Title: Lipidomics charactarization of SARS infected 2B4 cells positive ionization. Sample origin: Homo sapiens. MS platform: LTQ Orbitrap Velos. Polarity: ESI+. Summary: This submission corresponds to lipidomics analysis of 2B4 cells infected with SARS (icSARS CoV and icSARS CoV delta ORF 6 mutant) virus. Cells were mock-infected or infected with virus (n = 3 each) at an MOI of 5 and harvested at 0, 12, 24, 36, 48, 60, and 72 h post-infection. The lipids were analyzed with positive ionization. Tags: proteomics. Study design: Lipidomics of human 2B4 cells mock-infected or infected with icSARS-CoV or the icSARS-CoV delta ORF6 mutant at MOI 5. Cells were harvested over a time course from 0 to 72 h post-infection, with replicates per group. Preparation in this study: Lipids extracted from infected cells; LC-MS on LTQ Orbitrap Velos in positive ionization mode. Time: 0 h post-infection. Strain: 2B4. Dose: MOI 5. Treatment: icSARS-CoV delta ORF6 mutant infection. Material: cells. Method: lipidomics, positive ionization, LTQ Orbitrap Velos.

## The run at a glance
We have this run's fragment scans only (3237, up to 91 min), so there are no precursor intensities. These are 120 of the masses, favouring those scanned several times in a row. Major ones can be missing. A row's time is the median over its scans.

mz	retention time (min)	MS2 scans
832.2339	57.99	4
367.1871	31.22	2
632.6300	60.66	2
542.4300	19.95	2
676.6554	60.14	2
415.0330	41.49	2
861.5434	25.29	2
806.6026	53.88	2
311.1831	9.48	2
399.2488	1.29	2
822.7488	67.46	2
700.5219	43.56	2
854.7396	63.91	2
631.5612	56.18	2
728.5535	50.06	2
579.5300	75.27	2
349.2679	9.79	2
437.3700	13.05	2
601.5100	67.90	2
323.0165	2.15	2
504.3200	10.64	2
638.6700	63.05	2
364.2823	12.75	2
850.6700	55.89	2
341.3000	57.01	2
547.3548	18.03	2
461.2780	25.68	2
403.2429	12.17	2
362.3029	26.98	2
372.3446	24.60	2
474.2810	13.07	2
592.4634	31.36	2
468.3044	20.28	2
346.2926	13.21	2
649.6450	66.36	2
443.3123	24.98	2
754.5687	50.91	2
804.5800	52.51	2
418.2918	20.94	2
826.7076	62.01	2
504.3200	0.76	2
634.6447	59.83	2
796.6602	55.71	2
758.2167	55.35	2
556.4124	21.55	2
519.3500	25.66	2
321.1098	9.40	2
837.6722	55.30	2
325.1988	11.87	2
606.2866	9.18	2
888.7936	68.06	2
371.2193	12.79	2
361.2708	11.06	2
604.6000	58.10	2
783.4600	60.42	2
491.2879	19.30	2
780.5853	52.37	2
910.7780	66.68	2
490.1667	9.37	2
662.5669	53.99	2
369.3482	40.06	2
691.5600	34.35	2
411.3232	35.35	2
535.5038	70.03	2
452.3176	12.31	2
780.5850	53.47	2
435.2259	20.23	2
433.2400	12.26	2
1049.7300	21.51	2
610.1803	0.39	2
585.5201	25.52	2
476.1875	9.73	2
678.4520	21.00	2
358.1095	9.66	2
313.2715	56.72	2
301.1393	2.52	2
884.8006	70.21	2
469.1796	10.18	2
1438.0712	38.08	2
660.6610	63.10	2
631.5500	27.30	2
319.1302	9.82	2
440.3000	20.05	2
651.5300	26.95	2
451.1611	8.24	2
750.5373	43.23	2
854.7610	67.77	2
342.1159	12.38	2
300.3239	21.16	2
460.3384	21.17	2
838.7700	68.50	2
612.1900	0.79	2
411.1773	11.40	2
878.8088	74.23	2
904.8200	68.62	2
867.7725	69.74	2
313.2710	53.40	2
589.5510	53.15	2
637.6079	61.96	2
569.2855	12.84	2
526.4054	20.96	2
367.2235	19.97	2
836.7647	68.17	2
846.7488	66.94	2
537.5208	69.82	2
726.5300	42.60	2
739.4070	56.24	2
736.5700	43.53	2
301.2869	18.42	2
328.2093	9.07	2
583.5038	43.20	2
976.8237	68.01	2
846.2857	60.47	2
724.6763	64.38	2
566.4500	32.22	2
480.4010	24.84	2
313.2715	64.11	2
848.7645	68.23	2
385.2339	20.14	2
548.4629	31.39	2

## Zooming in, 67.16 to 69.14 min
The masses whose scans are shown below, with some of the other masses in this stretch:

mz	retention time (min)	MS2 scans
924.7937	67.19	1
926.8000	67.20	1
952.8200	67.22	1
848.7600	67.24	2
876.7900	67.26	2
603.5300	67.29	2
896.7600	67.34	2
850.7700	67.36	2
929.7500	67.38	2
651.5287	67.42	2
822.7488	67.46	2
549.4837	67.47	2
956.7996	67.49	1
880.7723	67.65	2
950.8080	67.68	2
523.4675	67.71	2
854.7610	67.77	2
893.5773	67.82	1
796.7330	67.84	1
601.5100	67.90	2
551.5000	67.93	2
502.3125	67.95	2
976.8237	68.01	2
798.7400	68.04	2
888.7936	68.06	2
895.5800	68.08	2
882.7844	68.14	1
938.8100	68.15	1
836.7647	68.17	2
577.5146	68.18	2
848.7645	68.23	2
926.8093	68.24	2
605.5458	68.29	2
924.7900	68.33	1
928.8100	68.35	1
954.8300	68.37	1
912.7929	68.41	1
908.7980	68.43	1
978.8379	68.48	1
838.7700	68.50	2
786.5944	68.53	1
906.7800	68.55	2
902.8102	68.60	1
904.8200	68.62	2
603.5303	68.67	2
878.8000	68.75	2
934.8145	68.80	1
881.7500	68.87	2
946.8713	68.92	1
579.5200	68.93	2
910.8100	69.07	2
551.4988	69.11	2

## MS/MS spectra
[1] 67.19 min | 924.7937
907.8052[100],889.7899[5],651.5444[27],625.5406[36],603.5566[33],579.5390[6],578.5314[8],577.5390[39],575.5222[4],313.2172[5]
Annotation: Tentative composition C59H106NO6+.

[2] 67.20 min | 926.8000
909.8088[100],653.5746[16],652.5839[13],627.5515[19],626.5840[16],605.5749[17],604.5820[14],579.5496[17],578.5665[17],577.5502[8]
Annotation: Tentative composition C59H106NO6+. The selected precursor is its M+2 isotope peak.

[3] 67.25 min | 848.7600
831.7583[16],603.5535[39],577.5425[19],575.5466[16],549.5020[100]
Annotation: Composition C53H102NO6+; not identified further. A better scan would help confirm this. Some main peaks are unassigned, so the spectrum may be mixed.

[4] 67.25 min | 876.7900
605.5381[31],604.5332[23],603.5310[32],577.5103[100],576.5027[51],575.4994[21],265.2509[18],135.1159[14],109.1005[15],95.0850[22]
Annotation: Composition C55H106NO6+; not identified further.

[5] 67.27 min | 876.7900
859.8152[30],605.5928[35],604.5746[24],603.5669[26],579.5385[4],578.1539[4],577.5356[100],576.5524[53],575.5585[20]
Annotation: Tentative composition C55H104NO6+. The selected precursor is its M+2 isotope peak.

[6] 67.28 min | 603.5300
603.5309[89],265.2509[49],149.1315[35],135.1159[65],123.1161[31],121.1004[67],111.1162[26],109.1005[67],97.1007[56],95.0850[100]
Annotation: Composition C39H71O4+; not identified further. Estimated probability 1.00. Class: Glycerolipids.
Peak formulas, by exact mass:
  95.0850 = C7H11+
  97.1007 = C7H13+
  109.1005 = C8H13+
  111.1162 = C8H15+
  121.1004 = C9H13+
  123.1161 = C9H15+
  135.1159 = C10H15+
  149.1315 = C11H17+
  265.2509 = C18H33O+
  603.5309 = precursor

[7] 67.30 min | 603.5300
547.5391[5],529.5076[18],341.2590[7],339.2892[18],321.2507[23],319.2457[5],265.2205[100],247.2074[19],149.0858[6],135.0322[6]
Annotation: Tentative composition C39H71O4+. A better scan would help confirm this.

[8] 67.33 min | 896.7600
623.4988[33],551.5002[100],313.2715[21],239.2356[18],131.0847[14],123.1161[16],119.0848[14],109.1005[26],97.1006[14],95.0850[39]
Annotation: triacylglycerol; TG 54:6; C57H98O6; [M+NH4]+.
Peak formulas, by exact mass:
  95.0850 = C7H11+
  97.1006 = C7H13+
  109.1005 = C8H13+
  119.0848 = C9H11+
  123.1161 = C9H15+
  131.0847 = C10H11+
  239.2356 = C16H31O+
  313.2715 = C19H37O3+
  551.5002 = C35H67O4+
  623.4988 = C41H67O4+

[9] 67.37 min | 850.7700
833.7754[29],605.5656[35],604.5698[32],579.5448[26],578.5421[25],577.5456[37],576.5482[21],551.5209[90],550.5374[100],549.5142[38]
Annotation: Tentative composition C53H102NO6+. The selected precursor is its M+2 isotope peak.

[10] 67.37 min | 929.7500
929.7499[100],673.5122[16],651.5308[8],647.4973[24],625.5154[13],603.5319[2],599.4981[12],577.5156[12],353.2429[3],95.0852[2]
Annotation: Tentative composition C59H102NaO6+.
Peak formulas, by exact mass:
  95.0852 = C7H11+
  353.2429 = C22H34NaO2+
  577.5156 = C37H69O4+
  603.5319 = C39H71O4+
  625.5154 = C41H69O4+
  673.5122 = C43H70NaO4+
  929.7499 = precursor

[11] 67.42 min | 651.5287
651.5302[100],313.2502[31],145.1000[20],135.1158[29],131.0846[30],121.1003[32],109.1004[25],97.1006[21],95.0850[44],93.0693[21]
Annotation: Composition C43H71O4+; not identified further. Estimated probability 0.90. Class: Glycerolipids.
Peak formulas, by exact mass:
  93.0693 = C7H9+
  95.0850 = C7H11+
  97.1006 = C7H13+
  109.1004 = C8H13+
  121.1003 = C9H13+
  131.0846 = C10H11+
  135.1158 = C10H15+
  145.1000 = C11H13+
  313.2502 = C22H33O+
  651.5302 = precursor

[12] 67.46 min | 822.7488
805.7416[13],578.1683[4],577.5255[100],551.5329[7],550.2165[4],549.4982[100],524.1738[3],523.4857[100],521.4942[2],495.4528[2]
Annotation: Composition C51H100NO6+; not identified further. A better scan would help confirm this.

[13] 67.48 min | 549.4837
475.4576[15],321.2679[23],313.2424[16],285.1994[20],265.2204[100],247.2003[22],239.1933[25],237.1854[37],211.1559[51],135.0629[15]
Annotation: Tentative composition C35H65O4+. A better scan would help confirm this.

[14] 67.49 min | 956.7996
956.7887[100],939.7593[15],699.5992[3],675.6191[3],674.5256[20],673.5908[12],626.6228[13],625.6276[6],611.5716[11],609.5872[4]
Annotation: Tentative composition C63H106NO5+. A better scan would help confirm this.

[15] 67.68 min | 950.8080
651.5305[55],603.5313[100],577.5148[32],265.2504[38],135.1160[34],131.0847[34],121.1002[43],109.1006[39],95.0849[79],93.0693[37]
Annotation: [M+NH4]+ of TG 58:7, C61H104O6 (rule-based lipid annotation).
Peak formulas, by exact mass:
  93.0693 = C7H9+
  95.0849 = C7H11+
  109.1006 = C8H13+
  121.1002 = C9H13+
  131.0847 = C10H11+
  135.1160 = C10H15+
  265.2504 = C18H33O+
  577.5148 = C37H69O4+
  603.5313 = C39H71O4+
  651.5305 = C43H71O4+

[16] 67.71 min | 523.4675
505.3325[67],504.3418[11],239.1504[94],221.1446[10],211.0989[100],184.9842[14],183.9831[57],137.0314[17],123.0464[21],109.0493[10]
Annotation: Composition C33H63O4+; not identified further. A better scan would help confirm this.

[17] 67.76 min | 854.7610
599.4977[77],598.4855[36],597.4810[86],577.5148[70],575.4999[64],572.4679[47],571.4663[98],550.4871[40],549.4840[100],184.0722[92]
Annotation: No confident formula. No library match.

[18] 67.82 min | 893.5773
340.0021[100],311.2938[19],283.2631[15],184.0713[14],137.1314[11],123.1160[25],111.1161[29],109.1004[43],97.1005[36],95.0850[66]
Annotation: Low-mass fragments fit 137.1314 C10H17+, 123.1160 C9H15+, 111.1161 C8H15+, 109.1004 C8H13+, 97.1005 C7H13+, 95.0850 C7H11+. No confident formula. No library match.

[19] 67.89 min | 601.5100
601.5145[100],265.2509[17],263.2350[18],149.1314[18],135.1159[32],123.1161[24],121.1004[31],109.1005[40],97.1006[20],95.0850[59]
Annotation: Low-mass fragments fit 149.1314 C11H17+, 135.1159 C10H15+, 123.1161 C9H15+, 121.1004 C9H13+, 109.1005 C8H13+, 97.1006 C7H13+, 95.0850 C7H11+. No confident formula. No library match.

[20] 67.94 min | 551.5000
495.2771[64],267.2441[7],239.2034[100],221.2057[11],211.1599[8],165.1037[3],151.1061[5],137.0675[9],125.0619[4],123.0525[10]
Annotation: Composition C35H67O4+; not identified further. A better scan would help confirm this.

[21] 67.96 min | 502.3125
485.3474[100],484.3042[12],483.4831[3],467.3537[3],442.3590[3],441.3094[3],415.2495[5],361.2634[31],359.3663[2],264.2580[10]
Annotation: Tentative composition C29H44NO6+. The call may need more than this one scan. Some main peaks are unassigned, so the spectrum may be mixed.

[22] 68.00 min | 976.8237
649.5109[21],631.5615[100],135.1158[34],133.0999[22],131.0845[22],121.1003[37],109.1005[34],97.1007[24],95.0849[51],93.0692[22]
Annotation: [M+NH4]+ of TG 60:8, C63H106O6 (rule-based lipid annotation).
Peak formulas, by exact mass:
  93.0692 = C7H9+
  95.0849 = C7H11+
  97.1007 = C7H13+
  109.1005 = C8H13+
  121.1003 = C9H13+
  131.0845 = C10H11+
  133.0999 = C10H13+
  135.1158 = C10H15+
  631.5615 = C41H75O4+

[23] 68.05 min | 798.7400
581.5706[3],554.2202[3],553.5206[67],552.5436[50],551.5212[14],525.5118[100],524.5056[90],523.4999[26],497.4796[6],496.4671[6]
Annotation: Tentative composition C49H98NO6+. The selected precursor is its M+2 isotope peak.

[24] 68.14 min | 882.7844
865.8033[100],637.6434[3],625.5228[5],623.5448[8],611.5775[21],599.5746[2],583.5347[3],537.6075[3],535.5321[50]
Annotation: Tentative composition C57H104NO5+. A better scan would help confirm this. Some main peaks are unassigned, so the spectrum may be mixed.

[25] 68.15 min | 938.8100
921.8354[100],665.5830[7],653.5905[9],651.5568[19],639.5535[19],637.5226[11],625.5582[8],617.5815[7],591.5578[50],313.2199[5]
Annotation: Composition C60H108NO6+; not identified further. A better scan would help confirm this. Some main peaks are unassigned, so the spectrum may be mixed.

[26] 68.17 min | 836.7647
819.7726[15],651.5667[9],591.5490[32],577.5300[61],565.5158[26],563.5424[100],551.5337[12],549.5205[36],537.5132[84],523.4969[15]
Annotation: Tentative composition C52H102NO6+. A better scan would help confirm this.

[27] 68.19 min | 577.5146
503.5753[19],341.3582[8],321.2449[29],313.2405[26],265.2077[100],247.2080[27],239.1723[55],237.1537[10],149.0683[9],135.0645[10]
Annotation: Tentative composition C37H69O4+. A better scan would help confirm this.

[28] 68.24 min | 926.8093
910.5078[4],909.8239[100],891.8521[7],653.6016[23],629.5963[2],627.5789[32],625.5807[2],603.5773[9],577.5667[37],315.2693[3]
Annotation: Tentative composition C59H108NO6+. A better scan would help confirm this. Some main peaks are unassigned, so the spectrum may be mixed.

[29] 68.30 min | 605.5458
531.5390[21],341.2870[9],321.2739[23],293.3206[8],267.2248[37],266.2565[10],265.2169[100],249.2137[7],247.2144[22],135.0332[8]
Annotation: Composition C39H73O4+; not identified further. A better scan would help confirm this.

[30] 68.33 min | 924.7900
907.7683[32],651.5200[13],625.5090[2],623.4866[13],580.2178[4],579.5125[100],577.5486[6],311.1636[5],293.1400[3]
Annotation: Tentative composition C59H106NO6+. A better scan would help confirm this.

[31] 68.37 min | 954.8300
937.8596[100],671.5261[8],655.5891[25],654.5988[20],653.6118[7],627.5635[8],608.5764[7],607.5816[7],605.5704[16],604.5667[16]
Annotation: Tentative composition C61H110NO6+. The selected precursor is its M+2 isotope peak.

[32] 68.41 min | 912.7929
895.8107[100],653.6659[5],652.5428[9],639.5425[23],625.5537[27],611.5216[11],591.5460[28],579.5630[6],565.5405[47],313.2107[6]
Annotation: Composition C58H106NO6+; not identified further. A better scan would help confirm this.

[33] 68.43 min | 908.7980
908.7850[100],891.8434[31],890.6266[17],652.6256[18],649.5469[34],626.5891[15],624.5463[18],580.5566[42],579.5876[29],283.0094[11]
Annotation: Tentative composition C59H106NO5+. A better scan would help confirm this.

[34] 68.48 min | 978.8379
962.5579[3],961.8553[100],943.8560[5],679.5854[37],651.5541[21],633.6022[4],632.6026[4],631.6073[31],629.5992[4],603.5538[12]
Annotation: Tentative composition C63H112NO6+. A better scan would help confirm this.

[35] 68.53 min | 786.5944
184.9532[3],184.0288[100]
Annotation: Tentative composition C44H85NO8P+. Estimated probability 0.80. Class: Glycerophospholipids.

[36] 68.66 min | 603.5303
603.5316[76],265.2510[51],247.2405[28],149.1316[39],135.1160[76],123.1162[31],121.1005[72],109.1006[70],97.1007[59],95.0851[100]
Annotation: Composition C39H71O4+; not identified further. Estimated probability 1.00. Class: Glycerolipids.
Peak formulas, by exact mass:
  95.0851 = C7H11+
  97.1007 = C7H13+
  109.1006 = C8H13+
  121.1005 = C9H13+
  123.1162 = C9H15+
  135.1160 = C10H15+
  149.1316 = C11H17+
  247.2405 = C18H31+
  265.2510 = C18H33O+
  603.5316 = precursor

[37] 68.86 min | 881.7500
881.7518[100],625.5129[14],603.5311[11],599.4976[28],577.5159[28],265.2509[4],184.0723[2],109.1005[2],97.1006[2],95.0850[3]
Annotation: Ion C55H102NaO6+, likely [M+Na]+ of C55H102O6; structure open. Estimated probability 0.97. Class: Glycerolipids.
Peak formulas, by exact mass:
  95.0850 = C7H11+
  97.1006 = C7H13+
  109.1005 = C8H13+
  265.2509 = C18H33O+
  577.5159 = C37H69O4+
  625.5129 = C39H70NaO4+
  881.7518 = precursor

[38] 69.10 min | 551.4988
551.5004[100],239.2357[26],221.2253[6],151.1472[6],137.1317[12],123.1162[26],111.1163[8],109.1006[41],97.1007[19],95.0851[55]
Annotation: Composition C35H67O4+; not identified further. Estimated probability 1.00. Class: Glycerolipids.
Peak formulas, by exact mass:
  95.0851 = C7H11+
  97.1007 = C7H13+
  109.1006 = C8H13+
  111.1163 = C8H15+
  123.1162 = C9H15+
  137.1317 = C10H17+
  151.1472 = C11H19+
  221.2253 = C16H29+
  239.2357 = C16H31O+
  551.5004 = precursor

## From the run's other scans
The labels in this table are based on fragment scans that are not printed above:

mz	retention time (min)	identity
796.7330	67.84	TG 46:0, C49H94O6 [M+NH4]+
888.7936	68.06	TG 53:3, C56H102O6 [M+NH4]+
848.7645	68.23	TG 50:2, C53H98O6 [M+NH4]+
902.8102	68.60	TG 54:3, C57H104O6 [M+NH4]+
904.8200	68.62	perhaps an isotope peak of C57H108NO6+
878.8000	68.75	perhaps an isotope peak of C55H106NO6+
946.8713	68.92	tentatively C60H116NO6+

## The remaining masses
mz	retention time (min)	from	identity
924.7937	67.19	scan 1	tentatively C59H106NO6+
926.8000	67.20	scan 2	perhaps an isotope peak of C59H106NO6+
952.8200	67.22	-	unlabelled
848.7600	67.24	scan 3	probably C53H102NO6+ (the spectrum may be mixed)
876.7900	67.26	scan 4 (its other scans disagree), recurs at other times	probably C55H106NO6+ (perhaps background, or a peak's tail)
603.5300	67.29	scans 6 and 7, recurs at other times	C39H71O4+ (perhaps background, or a peak's tail)
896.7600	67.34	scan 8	TG 54:6, C57H98O6 [M+NH4]+
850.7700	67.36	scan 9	perhaps an isotope peak of C53H102NO6+
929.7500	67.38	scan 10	tentatively C59H102NaO6+
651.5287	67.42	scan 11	C43H71O4+
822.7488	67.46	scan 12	probably C51H100NO6+
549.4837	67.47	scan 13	tentatively C35H65O4+
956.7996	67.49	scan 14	tentatively C63H106NO5+
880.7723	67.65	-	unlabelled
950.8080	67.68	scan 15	TG 58:7, C61H104O6 [M+NH4]+
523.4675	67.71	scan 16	probably C33H63O4+
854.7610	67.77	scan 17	unlabelled
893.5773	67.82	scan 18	unlabelled
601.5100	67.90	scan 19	unlabelled
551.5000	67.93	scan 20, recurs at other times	probably C35H67O4+ (perhaps background, or a peak's tail)
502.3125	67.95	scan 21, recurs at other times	tentatively C29H44NO6+ (the spectrum may be mixed) (perhaps background, or a peak's tail)
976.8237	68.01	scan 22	TG 60:8, C63H106O6 [M+NH4]+
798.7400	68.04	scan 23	perhaps an isotope peak of C49H98NO6+
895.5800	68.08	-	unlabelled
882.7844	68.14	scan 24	tentatively C57H104NO5+ (the spectrum may be mixed)
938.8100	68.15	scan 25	probably C60H108NO6+ (the spectrum may be mixed)
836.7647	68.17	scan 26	tentatively C52H102NO6+
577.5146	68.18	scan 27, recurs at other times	tentatively C37H69O4+ (perhaps background, or a peak's tail)
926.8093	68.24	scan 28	tentatively C59H108NO6+ (the spectrum may be mixed)
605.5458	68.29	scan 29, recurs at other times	probably C39H73O4+ (perhaps background, or a peak's tail)
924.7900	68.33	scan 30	tentatively C59H106NO6+
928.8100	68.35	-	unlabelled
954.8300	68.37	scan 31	perhaps an isotope peak of C61H110NO6+
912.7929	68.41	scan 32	probably C58H106NO6+
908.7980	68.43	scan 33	tentatively C59H106NO5+
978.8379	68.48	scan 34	tentatively C63H112NO6+
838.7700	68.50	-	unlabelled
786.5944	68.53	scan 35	tentatively C44H85NO8P+
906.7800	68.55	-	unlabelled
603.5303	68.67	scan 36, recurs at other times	C39H71O4+ (perhaps background, or a peak's tail)
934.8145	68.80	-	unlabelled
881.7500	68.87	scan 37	probably C55H102O6 [M+Na]+
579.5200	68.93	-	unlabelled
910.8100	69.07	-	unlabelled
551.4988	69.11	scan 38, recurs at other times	C35H67O4+ (perhaps background, or a peak's tail)